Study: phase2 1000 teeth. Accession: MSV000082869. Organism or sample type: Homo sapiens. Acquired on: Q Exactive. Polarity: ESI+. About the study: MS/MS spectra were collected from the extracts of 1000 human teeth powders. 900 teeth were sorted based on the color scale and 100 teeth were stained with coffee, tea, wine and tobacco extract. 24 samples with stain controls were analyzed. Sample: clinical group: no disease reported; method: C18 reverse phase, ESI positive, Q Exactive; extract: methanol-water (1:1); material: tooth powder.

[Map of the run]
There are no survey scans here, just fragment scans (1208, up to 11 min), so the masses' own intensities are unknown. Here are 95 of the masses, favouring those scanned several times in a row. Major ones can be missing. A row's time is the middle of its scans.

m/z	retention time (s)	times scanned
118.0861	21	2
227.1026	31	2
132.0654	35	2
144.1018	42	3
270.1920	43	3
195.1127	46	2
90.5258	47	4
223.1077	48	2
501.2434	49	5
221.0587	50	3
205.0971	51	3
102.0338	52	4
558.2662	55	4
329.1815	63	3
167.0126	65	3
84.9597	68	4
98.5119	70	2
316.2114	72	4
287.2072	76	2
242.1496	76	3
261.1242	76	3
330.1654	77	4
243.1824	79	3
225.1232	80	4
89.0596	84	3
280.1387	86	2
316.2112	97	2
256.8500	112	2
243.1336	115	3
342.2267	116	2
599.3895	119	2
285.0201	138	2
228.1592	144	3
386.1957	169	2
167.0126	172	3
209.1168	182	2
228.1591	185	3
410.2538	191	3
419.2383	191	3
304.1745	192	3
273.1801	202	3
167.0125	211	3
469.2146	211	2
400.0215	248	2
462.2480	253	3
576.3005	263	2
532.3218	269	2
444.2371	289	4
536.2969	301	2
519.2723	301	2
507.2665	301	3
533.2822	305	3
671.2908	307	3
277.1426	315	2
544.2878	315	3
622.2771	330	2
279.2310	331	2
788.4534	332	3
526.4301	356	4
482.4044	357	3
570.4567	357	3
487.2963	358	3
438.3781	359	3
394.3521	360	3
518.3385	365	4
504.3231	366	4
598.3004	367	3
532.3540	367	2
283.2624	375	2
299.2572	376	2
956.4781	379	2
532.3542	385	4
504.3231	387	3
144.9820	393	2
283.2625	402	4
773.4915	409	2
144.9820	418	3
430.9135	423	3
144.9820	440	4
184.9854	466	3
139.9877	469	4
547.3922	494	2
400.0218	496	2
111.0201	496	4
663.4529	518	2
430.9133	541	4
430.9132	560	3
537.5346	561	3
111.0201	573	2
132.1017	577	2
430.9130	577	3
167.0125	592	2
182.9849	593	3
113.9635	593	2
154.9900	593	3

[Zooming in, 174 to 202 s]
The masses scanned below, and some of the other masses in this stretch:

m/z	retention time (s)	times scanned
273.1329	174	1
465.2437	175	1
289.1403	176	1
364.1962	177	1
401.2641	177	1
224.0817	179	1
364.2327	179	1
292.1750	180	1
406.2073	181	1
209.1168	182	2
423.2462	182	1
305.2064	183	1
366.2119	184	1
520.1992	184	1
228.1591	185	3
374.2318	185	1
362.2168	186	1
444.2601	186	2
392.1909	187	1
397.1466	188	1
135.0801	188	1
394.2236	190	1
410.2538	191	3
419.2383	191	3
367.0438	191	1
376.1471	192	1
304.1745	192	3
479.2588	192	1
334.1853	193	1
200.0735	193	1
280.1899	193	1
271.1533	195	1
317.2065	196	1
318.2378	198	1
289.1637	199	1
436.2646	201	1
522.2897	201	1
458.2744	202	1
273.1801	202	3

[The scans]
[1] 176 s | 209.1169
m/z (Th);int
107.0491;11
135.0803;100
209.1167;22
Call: The ion is C12H17O3+. (p = 0.99).
Peak assignments:
- 209.1167: C12H17O3+ (precursor)
- 135.0803: C9H11O+ loss of C3H6O2
- 107.0491: C7H7O+

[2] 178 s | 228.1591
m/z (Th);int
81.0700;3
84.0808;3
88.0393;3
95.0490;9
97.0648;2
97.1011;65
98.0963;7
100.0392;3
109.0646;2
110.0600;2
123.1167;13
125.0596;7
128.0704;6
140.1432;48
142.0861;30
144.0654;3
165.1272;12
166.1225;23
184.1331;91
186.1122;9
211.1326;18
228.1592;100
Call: The ion is C12H22NO3+. (p = 1.00).
Peak assignments:
- 228.1592: C12H22NO3+ (precursor)
- 211.1326: C12H19O3+ loss of NH3
- 186.1122: C9H16NO3+ loss of C3H6
- 184.1331: C10H18NO2+ loss of C2H4O
- 166.1225: C10H16NO+ loss of C2H6O2
- 165.1272: C11H17O+ loss of CH5NO2
- 142.0861: C7H12NO2+ loss of C5H10O
- 140.1432: C9H18N+ loss of C3H4O3
- 128.0704: C6H10NO2+
- 125.0596: C7H9O2+
- 123.1167: C9H15+
- 98.0963: C6H12N+
- 97.1011: C7H13+
- 95.0490: C6H7O+

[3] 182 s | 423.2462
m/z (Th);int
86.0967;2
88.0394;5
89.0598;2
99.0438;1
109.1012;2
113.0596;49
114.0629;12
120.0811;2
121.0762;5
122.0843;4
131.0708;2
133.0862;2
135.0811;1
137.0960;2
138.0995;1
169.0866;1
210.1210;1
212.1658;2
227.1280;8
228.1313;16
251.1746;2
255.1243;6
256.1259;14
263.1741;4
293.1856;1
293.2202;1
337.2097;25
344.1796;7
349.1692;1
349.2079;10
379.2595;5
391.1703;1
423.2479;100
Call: By mass alone: 121.0762 C7H9N2+, 113.0596 C6H9O2+, 88.0394 C3H6NO2+.

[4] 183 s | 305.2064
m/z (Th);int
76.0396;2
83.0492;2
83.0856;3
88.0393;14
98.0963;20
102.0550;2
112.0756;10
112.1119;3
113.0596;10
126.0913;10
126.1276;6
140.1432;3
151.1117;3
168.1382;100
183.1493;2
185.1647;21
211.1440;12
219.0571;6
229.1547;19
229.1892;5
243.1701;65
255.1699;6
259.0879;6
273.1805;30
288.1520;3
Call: C14H29N2O5+; most likely C14H28N2O5 as [M+H]+. No structure assigned. (p = 0.72). Likely class: Carboxylic acids and derivatives.
Peak assignments:
- 273.1805: C13H25N2O4+ loss of CH4O
- 255.1699: C13H23N2O3+
- 243.1701: C12H23N2O3+ loss of C2H6O2
- 229.1547: C11H21N2O3+ loss of C3H8O2
- 211.1440: C11H19N2O2+
- 185.1647: C10H21N2O+
- 168.1382: C10H18NO+
- 126.1276: C8H16N+
- 126.0913: C7H12NO+
- 113.0596: C6H9O2+
- 112.0756: C6H10NO+
- 98.0963: C6H12N+
- 88.0393: C3H6NO2+

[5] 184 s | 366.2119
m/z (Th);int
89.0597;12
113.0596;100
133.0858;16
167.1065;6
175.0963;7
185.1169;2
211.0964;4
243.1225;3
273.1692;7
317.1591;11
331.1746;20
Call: C16H32NO8+; most likely C16H28O8 as [M+NH4]+. No structure assigned. (p = 0.99).
Peak assignments:
- 331.1746: C16H27O7+ loss of H2O + NH3
- 317.1591: C15H25O7+
- 273.1692: C14H25O5+ loss of C2H7NO3
- 175.0963: C8H15O4+
- 167.1065: C10H15O2+
- 133.0858: C6H13O3+
- 113.0596: C6H9O2+
- 89.0597: C4H9O2+

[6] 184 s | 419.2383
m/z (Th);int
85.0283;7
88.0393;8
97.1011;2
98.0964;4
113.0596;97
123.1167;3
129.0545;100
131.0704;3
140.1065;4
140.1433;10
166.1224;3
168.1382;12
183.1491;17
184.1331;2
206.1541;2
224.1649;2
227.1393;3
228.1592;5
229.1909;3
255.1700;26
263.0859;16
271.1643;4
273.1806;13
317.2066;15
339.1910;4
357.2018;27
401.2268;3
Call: C19H35N2O8+; most likely C19H34N2O8 as [M+H]+. No structure assigned. (p = 0.99).
Peak assignments:
- 357.2018: C17H29N2O6+ loss of C2H6O2
- 339.1910: C17H27N2O5+
- 317.2066: C15H29N2O5+
- 273.1806: C13H25N2O4+
- 271.1643: C13H23N2O4+
- 263.0859: C9H15N2O7+
- 255.1700: C13H23N2O3+
- 228.1592: C12H22NO3+
- 183.1491: C10H19N2O+
- 168.1382: C10H18NO+
- 140.1433: C9H18N+
- 140.1065: C8H14NO+
- 129.0545: C6H9O3+
- 113.0596: C6H9O2+
- 88.0393: C3H6NO2+
- 85.0283: C4H5O2+

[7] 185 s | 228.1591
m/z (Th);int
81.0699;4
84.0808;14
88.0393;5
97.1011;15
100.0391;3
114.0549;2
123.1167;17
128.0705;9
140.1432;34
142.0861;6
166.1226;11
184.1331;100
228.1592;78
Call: The ion is C12H22NO3+. (p = 0.99).
Peak assignments:
- 228.1592: C12H22NO3+ (precursor)
- 184.1331: C10H18NO2+ loss of C2H4O
- 166.1226: C10H16NO+ loss of C2H6O2
- 142.0861: C7H12NO2+ loss of C5H10O
- 140.1432: C9H18N+ loss of C3H4O3
- 128.0705: C6H10NO2+
- 123.1167: C9H15+
- 97.1011: C7H13+
- 88.0393: C3H6NO2+
- 84.0808: C5H10N+

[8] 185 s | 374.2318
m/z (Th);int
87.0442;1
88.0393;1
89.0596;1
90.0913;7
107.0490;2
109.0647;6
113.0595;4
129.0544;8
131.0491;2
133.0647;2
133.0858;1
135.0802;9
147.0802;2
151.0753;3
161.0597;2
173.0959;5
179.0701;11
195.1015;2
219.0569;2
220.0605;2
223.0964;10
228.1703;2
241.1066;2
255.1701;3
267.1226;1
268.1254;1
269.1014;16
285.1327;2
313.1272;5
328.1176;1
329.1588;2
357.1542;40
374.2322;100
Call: Tentative composition C22H32NO4+.

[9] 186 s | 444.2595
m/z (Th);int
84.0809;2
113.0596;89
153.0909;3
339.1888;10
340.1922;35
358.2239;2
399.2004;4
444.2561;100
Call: Candidate ion formulas, none certain: C22H38NO8+ 0.46; C23H42NO3S2+ 0.12. By mass alone: 113.0596 C6H9O2+.

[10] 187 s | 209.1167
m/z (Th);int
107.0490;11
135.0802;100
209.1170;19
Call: The ion is C12H17O3+. (p = 0.99).
Peak assignments:
- 209.1170: C12H17O3+ (precursor)
- 135.0802: C9H11O+ loss of C3H6O2
- 107.0490: C7H7O+

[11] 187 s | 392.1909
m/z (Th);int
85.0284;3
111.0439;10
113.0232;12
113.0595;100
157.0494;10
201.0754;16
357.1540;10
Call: C17H30NO9+; most likely C17H26O9 as [M+NH4]+. No structure assigned. (p = 0.98). Likely class: Carboxylic acids and derivatives.
Peak assignments:
- 357.1540: C17H25O8+ loss of H2O + NH3
- 201.0754: C9H13O5+
- 157.0494: C7H9O4+
- 113.0595: C6H9O2+
- 113.0232: C5H5O3+
- 111.0439: C6H7O2+

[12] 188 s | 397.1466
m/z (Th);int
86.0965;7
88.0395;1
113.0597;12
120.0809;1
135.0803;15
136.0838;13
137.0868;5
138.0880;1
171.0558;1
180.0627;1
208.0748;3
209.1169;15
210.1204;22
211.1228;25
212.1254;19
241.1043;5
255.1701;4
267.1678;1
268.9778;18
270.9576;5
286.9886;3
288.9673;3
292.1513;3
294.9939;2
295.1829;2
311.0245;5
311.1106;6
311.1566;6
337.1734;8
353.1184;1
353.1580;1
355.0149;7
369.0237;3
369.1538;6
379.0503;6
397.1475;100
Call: Comes out with scan 11, and together they fit one molecule, C17H26O9, as [M+NH4]+ there and [M+Na]+ here. Going by this scan only: By mass alone: 135.0803 C9H11O+, 113.0597 C6H9O2+, 88.0395 C3H6NO2+, 86.0965 C5H12N+. Commonly read as 86.0965 (leucine or isoleucine immonium), though other structures fit.

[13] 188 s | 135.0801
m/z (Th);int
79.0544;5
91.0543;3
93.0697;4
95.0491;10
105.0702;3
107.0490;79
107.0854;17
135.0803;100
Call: The ion is C9H11O+. (p = 1.00). Likely class: Phenol ethers.
Peak assignments:
- 135.0803: C9H11O+ (precursor)
- 107.0854: C8H11+ loss of CO
- 107.0490: C7H7O+ loss of C2H4
- 95.0491: C6H7O+ loss of C3H4
- 93.0697: C7H9+ loss of C2H2O
- 79.0544: C6H7+ loss of C3H4O

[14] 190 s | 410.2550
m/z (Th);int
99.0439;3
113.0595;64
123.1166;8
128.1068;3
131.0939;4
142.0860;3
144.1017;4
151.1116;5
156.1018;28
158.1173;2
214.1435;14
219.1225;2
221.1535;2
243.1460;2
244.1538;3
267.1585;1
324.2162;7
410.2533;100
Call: Tentative composition C22H36NO6+. (p = 0.81).
Peak assignments:
- 410.2533: C22H36NO6+ (precursor)
- 324.2162: C18H30NO4+ loss of C4H6O2
- 244.1538: C12H22NO4+
- 214.1435: C11H20NO3+
- 156.1018: C8H14NO2+
- 151.1116: C10H15O+
- 144.1017: C7H14NO2+
- 142.0860: C7H12NO2+
- 128.1068: C7H14NO+
- 123.1166: C9H15+
- 113.0595: C6H9O2+
- 99.0439: C5H7O2+

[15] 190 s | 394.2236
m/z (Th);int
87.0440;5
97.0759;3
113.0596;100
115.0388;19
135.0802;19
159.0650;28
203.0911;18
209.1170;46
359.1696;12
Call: Tentatively Bisphenol A bis(2,3-dihydroxypropyl) ether, CC(C)(c1ccc(OCC(O)CO)cc1)c1ccc(OCC(O)CO)cc1 or a related isomer (C21H28O6, [M+NH4]+). (p = 0.54).
Chance of each structure for C21H28O6 [M+NH4]+:
- Bisphenol A bis(2,3-dihydroxypropyl) ether, CC(C)(c1ccc(OCC(O)CO)cc1)c1ccc(OCC(O)CO)cc1 31%
- other 69%
Peak assignments:
- 209.1170: C12H17O3+
- 203.0911: C9H15O5+
- 159.0650: C7H11O4+
- 135.0802: C9H11O+
- 115.0388: C5H7O3+
- 113.0596: C6H9O2+
- 87.0440: C4H7O2+

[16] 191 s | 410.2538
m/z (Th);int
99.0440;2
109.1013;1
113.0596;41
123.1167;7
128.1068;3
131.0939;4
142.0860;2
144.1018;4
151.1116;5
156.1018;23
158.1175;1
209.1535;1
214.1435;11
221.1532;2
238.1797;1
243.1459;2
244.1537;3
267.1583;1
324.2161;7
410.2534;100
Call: Tentative composition C22H36NO6+. (p = 0.81).
Peak assignments:
- 410.2534: C22H36NO6+ (precursor)
- 324.2161: C18H30NO4+ loss of C4H6O2
- 244.1537: C12H22NO4+
- 221.1532: C14H21O2+
- 214.1435: C11H20NO3+
- 156.1018: C8H14NO2+
- 151.1116: C10H15O+
- 144.1018: C7H14NO2+
- 142.0860: C7H12NO2+
- 128.1068: C7H14NO+
- 123.1167: C9H15+
- 113.0596: C6H9O2+
- 99.0440: C5H7O2+

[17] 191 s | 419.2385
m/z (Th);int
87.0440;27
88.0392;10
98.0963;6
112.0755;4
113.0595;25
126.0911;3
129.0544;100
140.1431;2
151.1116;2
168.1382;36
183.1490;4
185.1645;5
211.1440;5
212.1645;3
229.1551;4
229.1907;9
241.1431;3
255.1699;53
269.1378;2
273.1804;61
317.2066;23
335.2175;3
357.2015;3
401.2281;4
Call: C19H35N2O8+; most likely C19H34N2O8 as [M+H]+. No structure assigned. (p = 0.96).
Peak assignments:
- 401.2281: C19H33N2O7+ loss of H2O
- 317.2066: C15H29N2O5+
- 273.1804: C13H25N2O4+
- 255.1699: C13H23N2O3+
- 229.1907: C12H25N2O2+
- 229.1551: C11H21N2O3+
- 211.1440: C11H19N2O2+
- 185.1645: C10H21N2O+
- 183.1490: C10H19N2O+
- 168.1382: C10H18NO+
- 129.0544: C6H9O3+
- 113.0595: C6H9O2+
- 98.0963: C6H12N+
- 88.0392: C3H6NO2+
- 87.0440: C4H7O2+

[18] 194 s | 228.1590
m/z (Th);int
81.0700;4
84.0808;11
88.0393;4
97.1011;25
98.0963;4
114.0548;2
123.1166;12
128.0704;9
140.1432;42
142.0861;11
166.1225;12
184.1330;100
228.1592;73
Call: The ion is C12H22NO3+. (p = 0.99).
Peak assignments:
- 228.1592: C12H22NO3+ (precursor)
- 184.1330: C10H18NO2+ loss of C2H4O
- 166.1225: C10H16NO+ loss of C2H6O2
- 142.0861: C7H12NO2+ loss of C5H10O
- 140.1432: C9H18N+ loss of C3H4O3
- 128.0704: C6H10NO2+
- 123.1166: C9H15+
- 97.1011: C7H13+
- 88.0393: C3H6NO2+
- 84.0808: C5H10N+

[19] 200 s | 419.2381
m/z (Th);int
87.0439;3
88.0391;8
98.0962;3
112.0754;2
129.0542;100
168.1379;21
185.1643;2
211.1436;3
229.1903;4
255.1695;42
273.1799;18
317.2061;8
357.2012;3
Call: C19H35N2O8+; most likely C19H34N2O8 as [M+H]+. No structure assigned. (p = 0.97).
Peak assignments:
- 317.2061: C15H29N2O5+
- 273.1799: C13H25N2O4+
- 255.1695: C13H23N2O3+
- 168.1379: C10H18NO+
- 129.0542: C6H9O3+
- 88.0391: C3H6NO2+

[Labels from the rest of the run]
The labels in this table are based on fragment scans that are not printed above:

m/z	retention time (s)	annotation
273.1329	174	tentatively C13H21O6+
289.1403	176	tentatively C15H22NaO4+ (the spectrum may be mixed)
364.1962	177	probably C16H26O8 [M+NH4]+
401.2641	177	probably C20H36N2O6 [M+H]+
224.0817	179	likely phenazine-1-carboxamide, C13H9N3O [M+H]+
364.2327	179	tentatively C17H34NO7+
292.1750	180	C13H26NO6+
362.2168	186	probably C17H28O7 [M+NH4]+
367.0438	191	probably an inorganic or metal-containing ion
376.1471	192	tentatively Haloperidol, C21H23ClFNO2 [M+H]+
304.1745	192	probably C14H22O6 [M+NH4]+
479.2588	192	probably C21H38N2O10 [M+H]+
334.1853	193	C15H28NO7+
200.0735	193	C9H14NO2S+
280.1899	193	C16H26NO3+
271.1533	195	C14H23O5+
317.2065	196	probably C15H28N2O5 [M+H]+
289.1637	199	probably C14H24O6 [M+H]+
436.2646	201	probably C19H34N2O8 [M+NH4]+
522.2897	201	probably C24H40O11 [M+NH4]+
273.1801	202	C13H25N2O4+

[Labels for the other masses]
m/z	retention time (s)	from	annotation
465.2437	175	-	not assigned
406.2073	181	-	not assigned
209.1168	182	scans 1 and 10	C12H17O3+
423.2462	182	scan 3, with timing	probably [M+Na]+ of the molecule that gives 401.2641 (C20H36N2O6)
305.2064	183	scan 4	probably C14H28N2O5 [M+H]+
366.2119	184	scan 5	probably C16H28O8 [M+NH4]+
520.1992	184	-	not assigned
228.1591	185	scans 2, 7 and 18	C12H22NO3+
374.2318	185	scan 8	tentatively C22H32NO4+
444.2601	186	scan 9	not assigned
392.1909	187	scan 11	probably C17H26O9 [M+NH4]+
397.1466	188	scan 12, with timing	probably [M+Na]+ of the molecule that gives 392.1909 (C17H26O9)
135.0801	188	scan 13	C9H11O+
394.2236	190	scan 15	tentatively Bisphenol A bis(2,3-dihydroxypropyl) ether or an isomer, C21H28O6 [M+NH4]+, usually a lab contaminant
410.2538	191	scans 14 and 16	tentatively C22H36NO6+
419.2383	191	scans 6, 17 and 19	probably C19H34N2O8 [M+H]+
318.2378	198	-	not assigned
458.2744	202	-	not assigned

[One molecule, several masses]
- At 177 s, 2 masses probably come from one molecule, C20H36N2O6: 401.2641 [M+H]+ and 423.2462 [M+Na]+.
- At 187 s, 2 masses probably come from one molecule, C17H26O9: 392.1909 [M+NH4]+ and 397.1466 [M+Na]+.